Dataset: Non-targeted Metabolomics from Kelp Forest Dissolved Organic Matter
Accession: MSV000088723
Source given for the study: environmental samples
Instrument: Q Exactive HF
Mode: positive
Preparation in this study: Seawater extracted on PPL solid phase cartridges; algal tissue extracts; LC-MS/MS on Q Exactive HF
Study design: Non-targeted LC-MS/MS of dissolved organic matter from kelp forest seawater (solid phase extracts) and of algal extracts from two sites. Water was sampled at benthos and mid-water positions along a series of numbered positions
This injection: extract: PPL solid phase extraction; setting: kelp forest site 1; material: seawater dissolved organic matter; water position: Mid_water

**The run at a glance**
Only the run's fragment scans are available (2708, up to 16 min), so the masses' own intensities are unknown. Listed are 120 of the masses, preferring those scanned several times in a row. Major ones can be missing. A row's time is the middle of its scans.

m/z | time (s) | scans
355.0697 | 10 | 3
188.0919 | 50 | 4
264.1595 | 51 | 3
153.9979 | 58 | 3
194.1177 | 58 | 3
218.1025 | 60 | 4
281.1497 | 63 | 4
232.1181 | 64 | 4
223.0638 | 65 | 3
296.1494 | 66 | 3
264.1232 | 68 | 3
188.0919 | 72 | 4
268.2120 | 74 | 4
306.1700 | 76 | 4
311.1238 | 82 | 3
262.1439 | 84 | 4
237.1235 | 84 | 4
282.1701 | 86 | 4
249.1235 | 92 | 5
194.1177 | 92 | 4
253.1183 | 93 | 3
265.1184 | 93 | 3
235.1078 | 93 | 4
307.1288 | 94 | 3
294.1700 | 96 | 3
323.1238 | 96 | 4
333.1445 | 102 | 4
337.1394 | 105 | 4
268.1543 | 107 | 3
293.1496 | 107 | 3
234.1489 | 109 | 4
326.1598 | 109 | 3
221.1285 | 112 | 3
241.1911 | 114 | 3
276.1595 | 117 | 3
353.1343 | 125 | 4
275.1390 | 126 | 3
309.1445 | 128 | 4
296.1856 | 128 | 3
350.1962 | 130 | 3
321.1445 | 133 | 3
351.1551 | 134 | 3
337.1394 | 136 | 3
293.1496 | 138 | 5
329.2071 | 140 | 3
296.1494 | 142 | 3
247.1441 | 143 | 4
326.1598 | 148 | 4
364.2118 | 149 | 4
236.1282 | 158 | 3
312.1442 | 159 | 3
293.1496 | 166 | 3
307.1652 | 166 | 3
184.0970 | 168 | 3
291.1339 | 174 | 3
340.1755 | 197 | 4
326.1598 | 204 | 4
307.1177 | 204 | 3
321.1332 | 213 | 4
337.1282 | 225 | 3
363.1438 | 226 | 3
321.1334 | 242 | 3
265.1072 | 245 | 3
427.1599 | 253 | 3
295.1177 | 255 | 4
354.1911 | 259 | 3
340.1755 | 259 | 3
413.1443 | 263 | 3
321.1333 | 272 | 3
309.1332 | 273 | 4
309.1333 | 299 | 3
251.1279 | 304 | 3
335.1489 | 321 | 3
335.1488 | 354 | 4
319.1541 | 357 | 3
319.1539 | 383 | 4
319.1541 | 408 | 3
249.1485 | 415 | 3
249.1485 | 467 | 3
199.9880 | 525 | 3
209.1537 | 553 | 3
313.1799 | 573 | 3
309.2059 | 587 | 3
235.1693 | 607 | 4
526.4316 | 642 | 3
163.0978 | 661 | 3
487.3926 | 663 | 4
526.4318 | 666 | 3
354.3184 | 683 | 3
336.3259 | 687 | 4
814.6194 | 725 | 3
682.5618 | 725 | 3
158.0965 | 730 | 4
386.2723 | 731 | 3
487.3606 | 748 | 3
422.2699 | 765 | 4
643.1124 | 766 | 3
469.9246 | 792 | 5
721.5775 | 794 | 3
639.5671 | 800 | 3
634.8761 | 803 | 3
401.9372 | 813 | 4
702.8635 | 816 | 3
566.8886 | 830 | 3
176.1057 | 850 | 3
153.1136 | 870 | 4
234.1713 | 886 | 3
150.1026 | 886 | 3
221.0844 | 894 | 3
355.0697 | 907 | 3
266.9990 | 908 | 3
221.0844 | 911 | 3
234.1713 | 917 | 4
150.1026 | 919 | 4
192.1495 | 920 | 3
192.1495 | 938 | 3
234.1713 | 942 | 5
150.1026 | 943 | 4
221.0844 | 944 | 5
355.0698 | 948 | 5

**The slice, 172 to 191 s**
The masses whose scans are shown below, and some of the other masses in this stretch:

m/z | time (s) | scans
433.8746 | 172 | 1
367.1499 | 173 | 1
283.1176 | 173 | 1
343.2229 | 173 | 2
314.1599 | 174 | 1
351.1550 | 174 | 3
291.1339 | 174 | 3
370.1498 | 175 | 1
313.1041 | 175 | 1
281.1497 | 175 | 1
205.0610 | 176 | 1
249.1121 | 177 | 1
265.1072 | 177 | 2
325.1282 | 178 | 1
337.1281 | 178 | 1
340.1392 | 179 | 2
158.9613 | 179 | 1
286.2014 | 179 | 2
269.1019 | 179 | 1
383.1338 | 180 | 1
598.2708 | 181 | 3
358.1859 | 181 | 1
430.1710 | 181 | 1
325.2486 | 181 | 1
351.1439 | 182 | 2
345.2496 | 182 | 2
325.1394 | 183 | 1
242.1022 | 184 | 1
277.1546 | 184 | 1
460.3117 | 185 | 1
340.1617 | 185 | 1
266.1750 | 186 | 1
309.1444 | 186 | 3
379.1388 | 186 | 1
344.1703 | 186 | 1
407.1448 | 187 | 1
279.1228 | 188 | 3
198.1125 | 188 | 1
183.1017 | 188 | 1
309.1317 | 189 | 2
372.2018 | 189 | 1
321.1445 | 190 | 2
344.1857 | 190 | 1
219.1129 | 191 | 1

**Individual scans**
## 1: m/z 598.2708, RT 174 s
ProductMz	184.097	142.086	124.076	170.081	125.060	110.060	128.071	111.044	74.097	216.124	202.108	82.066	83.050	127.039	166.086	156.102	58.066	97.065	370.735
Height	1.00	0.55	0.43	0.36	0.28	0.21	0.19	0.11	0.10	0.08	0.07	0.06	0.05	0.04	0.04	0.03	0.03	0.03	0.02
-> Best ion formula, uncertain: C25H44NO15+. Confidence 0.54.
Peaks:
216.124 C10H18NO4+
202.108 C9H16NO4+
184.097 C9H14NO3+
170.081 C8H12NO3+
142.086 C7H12NO2+
128.071 C6H10NO2+
127.039 C6H7O3+
125.060 C7H9O2+
124.076 C7H10NO+
111.044 C6H7O2+
110.060 C6H8NO+
83.050 C5H7O+
82.066 C5H8N+
74.097 C4H12N+

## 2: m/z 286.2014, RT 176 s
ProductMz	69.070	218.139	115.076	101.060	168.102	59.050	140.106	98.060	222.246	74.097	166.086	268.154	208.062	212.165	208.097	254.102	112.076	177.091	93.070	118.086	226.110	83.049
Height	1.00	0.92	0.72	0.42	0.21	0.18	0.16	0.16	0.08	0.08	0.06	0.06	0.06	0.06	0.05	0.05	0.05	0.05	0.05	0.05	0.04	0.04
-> Composition C15H28NO4+; not identified further. Confidence 0.95.
Peaks:
218.139 C10H20NO4+ loss of C5H8
212.165 C12H22NO2+ loss of C3H6O2
168.102 C9H14NO2+ loss of C6H14O2
140.106 C8H14NO+ loss of C7H14O3
118.086 C5H12NO2+ loss of C10H16O2
115.076 C6H11O2+ loss of C9H17NO2
112.076 C6H10NO+ loss of C9H18O3
101.060 C5H9O2+ loss of C10H19NO2
98.060 C5H8NO+ loss of C10H20O3
93.070 C7H9+ loss of C8H19NO4
83.049 C5H7O+
74.097 C4H12N+
69.070 C5H9+
59.050 C3H7O+

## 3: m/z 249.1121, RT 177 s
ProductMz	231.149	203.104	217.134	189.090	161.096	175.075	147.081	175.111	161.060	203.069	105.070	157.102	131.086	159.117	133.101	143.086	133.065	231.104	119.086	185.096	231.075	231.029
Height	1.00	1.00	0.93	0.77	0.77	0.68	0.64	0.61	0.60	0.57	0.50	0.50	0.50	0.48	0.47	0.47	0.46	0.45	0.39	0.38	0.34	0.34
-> Composition C14H17O4+; not identified further. Confidence 1.00.
Peaks:
185.096 C13H13O+ loss of CH2O2 + H2O
175.111 C12H15O+ loss of C2H2O3
175.075 C11H11O2+ loss of C3H6O2
161.096 C11H13O+ loss of C3H4O3
161.060 C10H9O2+ loss of C4H8O2
159.117 C12H15+ loss of C2H2O4
157.102 C12H13+ loss of C2H4O4
147.081 C10H11O+ loss of C4H6O3
143.086 C11H11+ loss of C3H6O4
133.101 C10H13+ loss of C4H4O4
133.065 C9H9O+ loss of C5H8O3
131.086 C10H11+ loss of C4H6O4
119.086 C9H11+ loss of C5H6O4
105.070 C8H9+ loss of C6H8O4

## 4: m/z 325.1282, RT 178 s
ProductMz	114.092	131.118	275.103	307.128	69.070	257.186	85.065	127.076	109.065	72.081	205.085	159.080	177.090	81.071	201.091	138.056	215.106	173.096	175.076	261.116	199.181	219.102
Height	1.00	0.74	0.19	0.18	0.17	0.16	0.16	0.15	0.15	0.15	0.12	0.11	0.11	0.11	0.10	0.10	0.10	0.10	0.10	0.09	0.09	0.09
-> Ion C16H21O7+, likely [M+H]+ of C16H20O7; structure open. Some main peaks are unassigned, so the spectrum may be mixed.

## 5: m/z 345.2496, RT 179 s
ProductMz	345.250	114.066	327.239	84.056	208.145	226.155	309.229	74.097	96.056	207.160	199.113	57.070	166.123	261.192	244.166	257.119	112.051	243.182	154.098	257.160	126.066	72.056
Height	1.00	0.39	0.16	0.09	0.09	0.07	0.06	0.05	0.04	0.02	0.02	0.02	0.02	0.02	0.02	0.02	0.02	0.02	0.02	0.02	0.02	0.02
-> Ion C16H33N4O4+, likely [M+H]+ of C16H32N4O4; structure open. Confidence 0.84.
Peaks:
345.250 precursor
327.239 C16H31N4O3+ loss of H2O
309.229 C16H29N4O2+ loss of 2 H2O
261.192 C11H25N4O3+ loss of C5H8O
244.166 C11H22N3O3+ loss of C5H11NO
243.182 C11H23N4O2+ loss of C5H10O2
226.155 C11H20N3O2+ loss of C5H13NO2
207.160 C10H23O4+ loss of C6H10N4
166.123 C10H16NO+ loss of C6H17N3O3
154.098 C7H12N3O+ loss of C9H21NO3
126.066 C5H8N3O+
114.066 C4H8N3O+
112.051 C4H6N3O+
96.056 C4H6N3+
84.056 C3H6N3+
74.097 C4H12N+
57.070 C4H9+

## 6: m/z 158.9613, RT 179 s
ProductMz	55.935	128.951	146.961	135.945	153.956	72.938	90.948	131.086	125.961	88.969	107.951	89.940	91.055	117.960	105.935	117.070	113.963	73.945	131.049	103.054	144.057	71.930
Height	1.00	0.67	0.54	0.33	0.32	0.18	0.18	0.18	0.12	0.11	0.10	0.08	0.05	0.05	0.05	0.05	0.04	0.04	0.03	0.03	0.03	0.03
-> Likely salt cluster ion. Confidence 0.80.

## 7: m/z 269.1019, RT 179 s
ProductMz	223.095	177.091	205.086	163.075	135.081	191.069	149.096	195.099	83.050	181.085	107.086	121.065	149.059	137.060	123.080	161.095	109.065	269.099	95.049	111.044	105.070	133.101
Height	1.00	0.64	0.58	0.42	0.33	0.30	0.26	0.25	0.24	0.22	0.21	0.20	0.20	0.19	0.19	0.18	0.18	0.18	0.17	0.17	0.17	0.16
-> Ion C13H17O6+, likely [M+H]+ of C13H16O6; structure open. Confidence 0.83.
Peaks:
269.099 precursor
205.086 C12H13O3+ loss of CH2O2 + H2O
181.085 C10H13O3+ loss of C3H4O3
177.091 C11H13O2+ loss of C2H4O4
163.075 C10H11O2+ loss of C3H6O4
149.096 C10H13O+ loss of C3H4O5
149.059 C9H9O2+ loss of C4H8O4
137.060 C8H9O2+ loss of C5H8O4
135.081 C9H11O+ loss of C4H6O5
133.101 C10H13+ loss of C3H4O6
123.080 C8H11O+ loss of C5H6O5
121.065 C8H9O+ loss of C5H8O5
111.044 C6H7O2+ loss of C7H10O4
109.065 C7H9O+ loss of C6H8O5
107.086 C8H11+ loss of C5H6O6
105.070 C8H9+ loss of C5H8O6
95.049 C6H7O+ loss of C7H10O5
83.050 C5H7O+ loss of C8H10O5

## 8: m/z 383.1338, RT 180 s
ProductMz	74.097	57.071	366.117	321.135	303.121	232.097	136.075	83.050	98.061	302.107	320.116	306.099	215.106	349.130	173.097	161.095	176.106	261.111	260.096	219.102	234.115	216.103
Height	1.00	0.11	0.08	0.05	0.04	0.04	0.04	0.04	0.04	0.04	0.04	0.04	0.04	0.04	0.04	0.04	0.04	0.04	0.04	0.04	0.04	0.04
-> Composition C18H23O9+; not identified further. This scan alone may not settle the call. Some main peaks are unassigned, so the spectrum may be mixed.

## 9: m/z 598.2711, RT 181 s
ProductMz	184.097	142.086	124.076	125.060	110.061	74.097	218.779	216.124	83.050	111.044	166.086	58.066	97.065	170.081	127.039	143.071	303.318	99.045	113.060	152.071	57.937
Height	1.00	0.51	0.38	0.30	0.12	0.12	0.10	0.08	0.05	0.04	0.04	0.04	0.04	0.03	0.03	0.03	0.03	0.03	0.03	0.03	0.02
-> Best ion formula, uncertain: C25H44NO15+. Confidence 0.54.
Peaks:
216.124 C10H18NO4+
184.097 C9H14NO3+
166.086 C9H12NO2+
142.086 C7H12NO2+
125.060 C7H9O2+
124.076 C7H10NO+
111.044 C6H7O2+
110.061 C6H8NO+
83.050 C5H7O+
74.097 C4H12N+

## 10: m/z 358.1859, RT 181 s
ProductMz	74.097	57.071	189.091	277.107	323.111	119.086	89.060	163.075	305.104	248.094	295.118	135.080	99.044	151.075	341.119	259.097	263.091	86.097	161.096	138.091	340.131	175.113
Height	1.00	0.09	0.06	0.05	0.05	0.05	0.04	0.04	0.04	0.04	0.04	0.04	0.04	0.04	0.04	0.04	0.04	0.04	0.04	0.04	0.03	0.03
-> Best ion formula, uncertain: C17H28NO7+. Confidence 0.80.
Peaks:
277.107 C15H17O5+
189.091 C12H13O2+
163.075 C10H11O2+ loss of C7H17NO5
119.086 C9H11+
89.060 C4H9O2+
74.097 C4H12N+
57.071 C4H9+

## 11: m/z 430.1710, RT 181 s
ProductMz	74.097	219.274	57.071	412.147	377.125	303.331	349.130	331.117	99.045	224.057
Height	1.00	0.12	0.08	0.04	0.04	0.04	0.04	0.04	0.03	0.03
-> Best ion formula, uncertain: C19H28NO10+. Confidence 0.50.
Peaks:
57.071 C4H9+

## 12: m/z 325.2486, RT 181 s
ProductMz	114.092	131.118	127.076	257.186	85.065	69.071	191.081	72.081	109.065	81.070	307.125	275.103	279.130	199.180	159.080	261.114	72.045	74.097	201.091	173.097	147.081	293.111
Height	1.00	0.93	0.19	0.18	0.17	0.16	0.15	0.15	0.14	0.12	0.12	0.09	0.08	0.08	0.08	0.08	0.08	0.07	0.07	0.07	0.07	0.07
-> Composition C18H33N2O3+; not identified further. Confidence 1.00.
Peaks:
257.186 C13H25N2O3+ loss of C5H8
199.180 C11H23N2O+ loss of C7H10O2
173.097 C12H13O+
159.080 C11H11O+
147.081 C10H11O+
131.118 C6H15N2O+ loss of C12H18O2
127.076 C7H11O2+ loss of C11H22N2O
114.092 C6H12NO+
109.065 C7H9O+
85.065 C5H9O+
81.070 C6H9+
74.097 C4H12N+
72.081 C4H10N+
72.045 C3H6NO+
69.071 C5H9+

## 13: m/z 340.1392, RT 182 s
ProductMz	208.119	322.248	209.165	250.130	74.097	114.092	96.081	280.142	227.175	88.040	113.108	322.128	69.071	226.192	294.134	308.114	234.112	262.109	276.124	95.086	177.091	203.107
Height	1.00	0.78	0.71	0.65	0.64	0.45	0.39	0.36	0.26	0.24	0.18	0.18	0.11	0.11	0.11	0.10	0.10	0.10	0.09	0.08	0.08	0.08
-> Ion C16H22NO7+, likely [M+H]+ of C16H21NO7; structure open.

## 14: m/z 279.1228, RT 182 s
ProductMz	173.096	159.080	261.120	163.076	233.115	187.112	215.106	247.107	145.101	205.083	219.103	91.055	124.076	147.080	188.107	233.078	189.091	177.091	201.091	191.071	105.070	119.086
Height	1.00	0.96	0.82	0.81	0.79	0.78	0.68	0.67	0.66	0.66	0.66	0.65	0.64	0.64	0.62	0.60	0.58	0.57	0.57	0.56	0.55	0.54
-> Ion C15H19O5+, likely [M+H]+ of C15H18O5; structure open. Confidence 0.92.
Peaks:
219.103 C13H15O3+ loss of C2H4O2
201.091 C13H13O2+ loss of C2H6O3
191.071 C11H11O3+ loss of C4H8O2
189.091 C12H13O2+ loss of C3H6O3
187.112 C13H15O+ loss of C2H4O4
177.091 C11H13O2+ loss of C4H6O3
173.096 C12H13O+ loss of C3H6O4
163.076 C10H11O2+ loss of C5H8O3
159.080 C11H11O+ loss of C4H8O4
147.080 C10H11O+ loss of C5H8O4
145.101 C11H13+ loss of C4H6O5
119.086 C9H11+ loss of C6H8O5
105.070 C8H9+ loss of C7H10O5
91.055 C7H7+ loss of C8H12O5

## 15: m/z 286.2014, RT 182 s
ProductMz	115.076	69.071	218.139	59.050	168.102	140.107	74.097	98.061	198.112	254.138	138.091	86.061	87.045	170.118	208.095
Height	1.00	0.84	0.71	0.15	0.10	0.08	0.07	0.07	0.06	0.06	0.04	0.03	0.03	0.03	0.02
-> Composition C15H28NO4+; not identified further. Confidence 0.94.
Peaks:
218.139 C10H20NO4+ loss of C5H8
198.112 C10H16NO3+ loss of C5H12O
168.102 C9H14NO2+ loss of C6H14O2
140.107 C8H14NO+ loss of C7H14O3
138.091 C8H12NO+ loss of C7H16O3
115.076 C6H11O2+ loss of C9H17NO2
98.061 C5H8NO+ loss of C10H20O3
74.097 C4H12N+
69.071 C5H9+
59.050 C3H7O+

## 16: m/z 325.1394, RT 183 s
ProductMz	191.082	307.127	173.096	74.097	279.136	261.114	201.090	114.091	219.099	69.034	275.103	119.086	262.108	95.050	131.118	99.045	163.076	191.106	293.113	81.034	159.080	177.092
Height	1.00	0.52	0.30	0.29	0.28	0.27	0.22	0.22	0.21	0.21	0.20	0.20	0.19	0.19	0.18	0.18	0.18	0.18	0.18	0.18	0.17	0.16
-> Best ion formula, uncertain: C15H21N2O6+. This scan alone may not settle the call. Confidence 0.75.
Peaks:
293.113 C14H17N2O5+ loss of CH4O
275.103 C14H15N2O4+
262.108 C14H16NO4+ loss of CH5NO2
191.106 C12H15O2+ loss of C3H6N2O4
191.082 C10H11N2O2+ loss of C5H10O4
177.092 C11H13O2+ loss of C4H8N2O4
173.096 C12H13O+ loss of C3H8N2O5
163.076 C10H11O2+ loss of C5H10N2O4
159.080 C11H11O+ loss of C4H10N2O5
131.118 C6H15N2O+ loss of C9H6O5
119.086 C9H11+
114.091 C6H12NO+
99.045 C5H7O2+
95.050 C6H7O+
81.034 C5H5O+
74.097 C4H12N+
69.034 C4H5O+

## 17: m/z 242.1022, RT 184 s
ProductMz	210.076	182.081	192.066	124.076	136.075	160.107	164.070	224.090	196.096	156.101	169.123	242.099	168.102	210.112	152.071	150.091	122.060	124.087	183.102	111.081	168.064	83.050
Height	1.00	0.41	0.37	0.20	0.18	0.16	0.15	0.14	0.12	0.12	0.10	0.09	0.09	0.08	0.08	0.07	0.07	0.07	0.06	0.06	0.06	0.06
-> Ion C11H16NO5+, likely [M+H]+ of C11H15NO5; structure open. Confidence 0.85.
Peaks:
210.076 C10H12NO4+ loss of CH4O
192.066 C10H10NO3+
183.102 C10H15O3+ loss of CHNO2
182.081 C9H12NO3+ loss of C2H4O2
168.102 C9H14NO2+ loss of C2H2O3
164.070 C9H10NO2+ loss of C2H6O3
156.101 C8H14NO2+ loss of C3H2O3
152.071 C8H10NO2+ loss of C3H6O3
150.091 C9H12NO+ loss of C2H4O4
136.075 C8H10NO+ loss of C3H6O4
124.076 C7H10NO+ loss of C4H6O4
122.060 C7H8NO+ loss of C4H8O4
111.081 C7H11O+ loss of C4H5NO4
83.050 C5H7O+ loss of C6H9NO4

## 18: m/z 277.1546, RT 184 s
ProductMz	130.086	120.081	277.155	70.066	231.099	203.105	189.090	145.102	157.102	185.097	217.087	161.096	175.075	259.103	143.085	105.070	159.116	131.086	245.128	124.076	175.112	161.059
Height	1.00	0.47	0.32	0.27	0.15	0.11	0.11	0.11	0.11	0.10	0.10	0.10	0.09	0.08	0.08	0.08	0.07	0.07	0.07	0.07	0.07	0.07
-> Ion C15H21N2O3+, likely [M+H]+ of C15H20N2O3; structure open. Confidence 0.91. Class: Carboxylic acids and derivatives.
Peaks:
277.155 precursor
185.097 C13H13O+ loss of C2H8N2O2
175.112 C12H15O+ loss of C3H6N2O2
175.075 C11H11O2+ loss of C4H10N2O
161.096 C11H13O+ loss of C4H8N2O2
161.059 C10H9O2+ loss of C5H12N2O
159.116 C12H15+ loss of C3H6N2O3
157.102 C12H13+ loss of C3H8N2O3
145.102 C11H13+ loss of C4H8N2O3
143.085 C11H11+ loss of C4H10N2O3
131.086 C10H11+ loss of C5H10N2O3
130.086 C6H12NO2+ loss of C9H9NO
124.076 C7H10NO+ loss of C8H11NO2
120.081 C8H10N+ loss of C7H11NO3
105.070 C8H9+ loss of C7H12N2O3
70.066 C4H8N+

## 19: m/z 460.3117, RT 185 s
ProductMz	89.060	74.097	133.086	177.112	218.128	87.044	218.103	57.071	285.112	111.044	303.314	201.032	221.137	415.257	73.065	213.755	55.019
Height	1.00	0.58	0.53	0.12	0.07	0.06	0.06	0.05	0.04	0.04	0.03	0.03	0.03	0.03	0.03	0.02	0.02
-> Best ion formula, uncertain: C20H46NO10+. Confidence 0.57.
Peaks:
218.103 C9H16NO5+
177.112 C8H17O4+
133.086 C6H13O3+
89.060 C4H9O2+
87.044 C4H7O2+
57.071 C4H9+

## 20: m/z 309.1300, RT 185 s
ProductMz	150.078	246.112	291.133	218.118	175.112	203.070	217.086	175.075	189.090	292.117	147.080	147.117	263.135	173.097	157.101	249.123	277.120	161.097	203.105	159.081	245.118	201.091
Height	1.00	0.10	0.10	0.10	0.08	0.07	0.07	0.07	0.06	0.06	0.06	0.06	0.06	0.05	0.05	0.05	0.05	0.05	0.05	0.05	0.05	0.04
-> Best ion formula, uncertain: C12H17N6O4+. Confidence 0.79.
Peaks:
150.078 C6H8N5+ loss of C6H9NO4

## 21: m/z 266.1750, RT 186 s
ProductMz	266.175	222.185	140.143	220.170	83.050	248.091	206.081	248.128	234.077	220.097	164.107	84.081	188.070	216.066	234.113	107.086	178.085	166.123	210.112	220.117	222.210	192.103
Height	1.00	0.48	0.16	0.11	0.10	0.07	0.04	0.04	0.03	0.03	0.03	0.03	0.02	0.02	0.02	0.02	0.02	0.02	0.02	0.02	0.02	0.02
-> Composition C15H24NO3+; not identified further. Confidence 0.99.
Peaks:
266.175 precursor
222.185 C14H24NO+ loss of CO2
220.170 C14H22NO+ loss of CH2O2
210.112 C11H16NO3+ loss of C4H8
166.123 C10H16NO+ loss of C5H8O2
164.107 C10H14NO+ loss of C5H10O2
140.143 C9H18N+ loss of C6H6O3
107.086 C8H11+ loss of C7H13NO3
84.081 C5H10N+ loss of C10H14O3
83.050 C5H7O+ loss of C10H17NO2

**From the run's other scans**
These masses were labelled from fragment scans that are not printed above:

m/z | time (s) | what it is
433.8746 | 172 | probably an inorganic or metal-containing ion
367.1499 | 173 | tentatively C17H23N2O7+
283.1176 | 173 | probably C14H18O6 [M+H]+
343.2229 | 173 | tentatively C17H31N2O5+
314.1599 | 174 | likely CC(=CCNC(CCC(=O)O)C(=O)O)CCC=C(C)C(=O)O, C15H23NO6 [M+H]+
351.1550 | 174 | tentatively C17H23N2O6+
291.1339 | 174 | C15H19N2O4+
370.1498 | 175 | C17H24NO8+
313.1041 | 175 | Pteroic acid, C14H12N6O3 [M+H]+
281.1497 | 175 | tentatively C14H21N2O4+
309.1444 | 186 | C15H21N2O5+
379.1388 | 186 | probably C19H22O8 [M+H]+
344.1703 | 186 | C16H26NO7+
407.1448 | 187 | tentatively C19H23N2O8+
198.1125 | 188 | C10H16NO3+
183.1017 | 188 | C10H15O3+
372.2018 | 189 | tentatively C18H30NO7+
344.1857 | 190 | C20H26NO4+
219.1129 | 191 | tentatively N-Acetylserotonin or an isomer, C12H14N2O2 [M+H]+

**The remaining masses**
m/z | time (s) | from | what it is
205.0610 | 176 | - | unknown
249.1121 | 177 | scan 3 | C14H17O4+
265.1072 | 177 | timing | probably [M+H-H2O]+ of the molecule that gives 283.1176 (C14H18O6)
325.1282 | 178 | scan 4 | probably C16H20O7 [M+H]+ (the spectrum may be mixed)
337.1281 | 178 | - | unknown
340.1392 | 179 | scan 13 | probably C16H21NO7 [M+H]+
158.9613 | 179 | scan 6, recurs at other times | probably a salt cluster ion (perhaps background, or a peak's tail)
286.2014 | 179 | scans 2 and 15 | C15H28NO4+
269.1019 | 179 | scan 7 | probably C13H16O6 [M+H]+
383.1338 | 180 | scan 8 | probably C18H23O9+ (the spectrum may be mixed)
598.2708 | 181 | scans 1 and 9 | tentatively C25H44NO15+
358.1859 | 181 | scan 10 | tentatively C17H28NO7+
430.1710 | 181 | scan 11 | tentatively C19H28NO10+
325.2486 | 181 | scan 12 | C18H33N2O3+
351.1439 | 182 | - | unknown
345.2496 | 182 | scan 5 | probably C16H32N4O4 [M+H]+
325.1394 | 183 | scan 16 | tentatively C15H21N2O6+
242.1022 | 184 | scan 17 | probably C11H15NO5 [M+H]+
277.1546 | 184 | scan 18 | probably C15H20N2O3 [M+H]+
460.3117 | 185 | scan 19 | tentatively C20H46NO10+, in a PEG-type series, so probably a contaminant
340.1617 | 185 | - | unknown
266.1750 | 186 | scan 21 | C15H24NO3+
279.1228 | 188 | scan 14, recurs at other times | probably C15H18O5 [M+H]+ (perhaps background, or a peak's tail)
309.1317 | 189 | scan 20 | tentatively C12H17N6O4+
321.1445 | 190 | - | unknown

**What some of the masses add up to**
- At 173 s, 2 masses probably come from one molecule, C14H18O6: 283.1176 [M+H]+ and 265.1072 [M+H-H2O]+.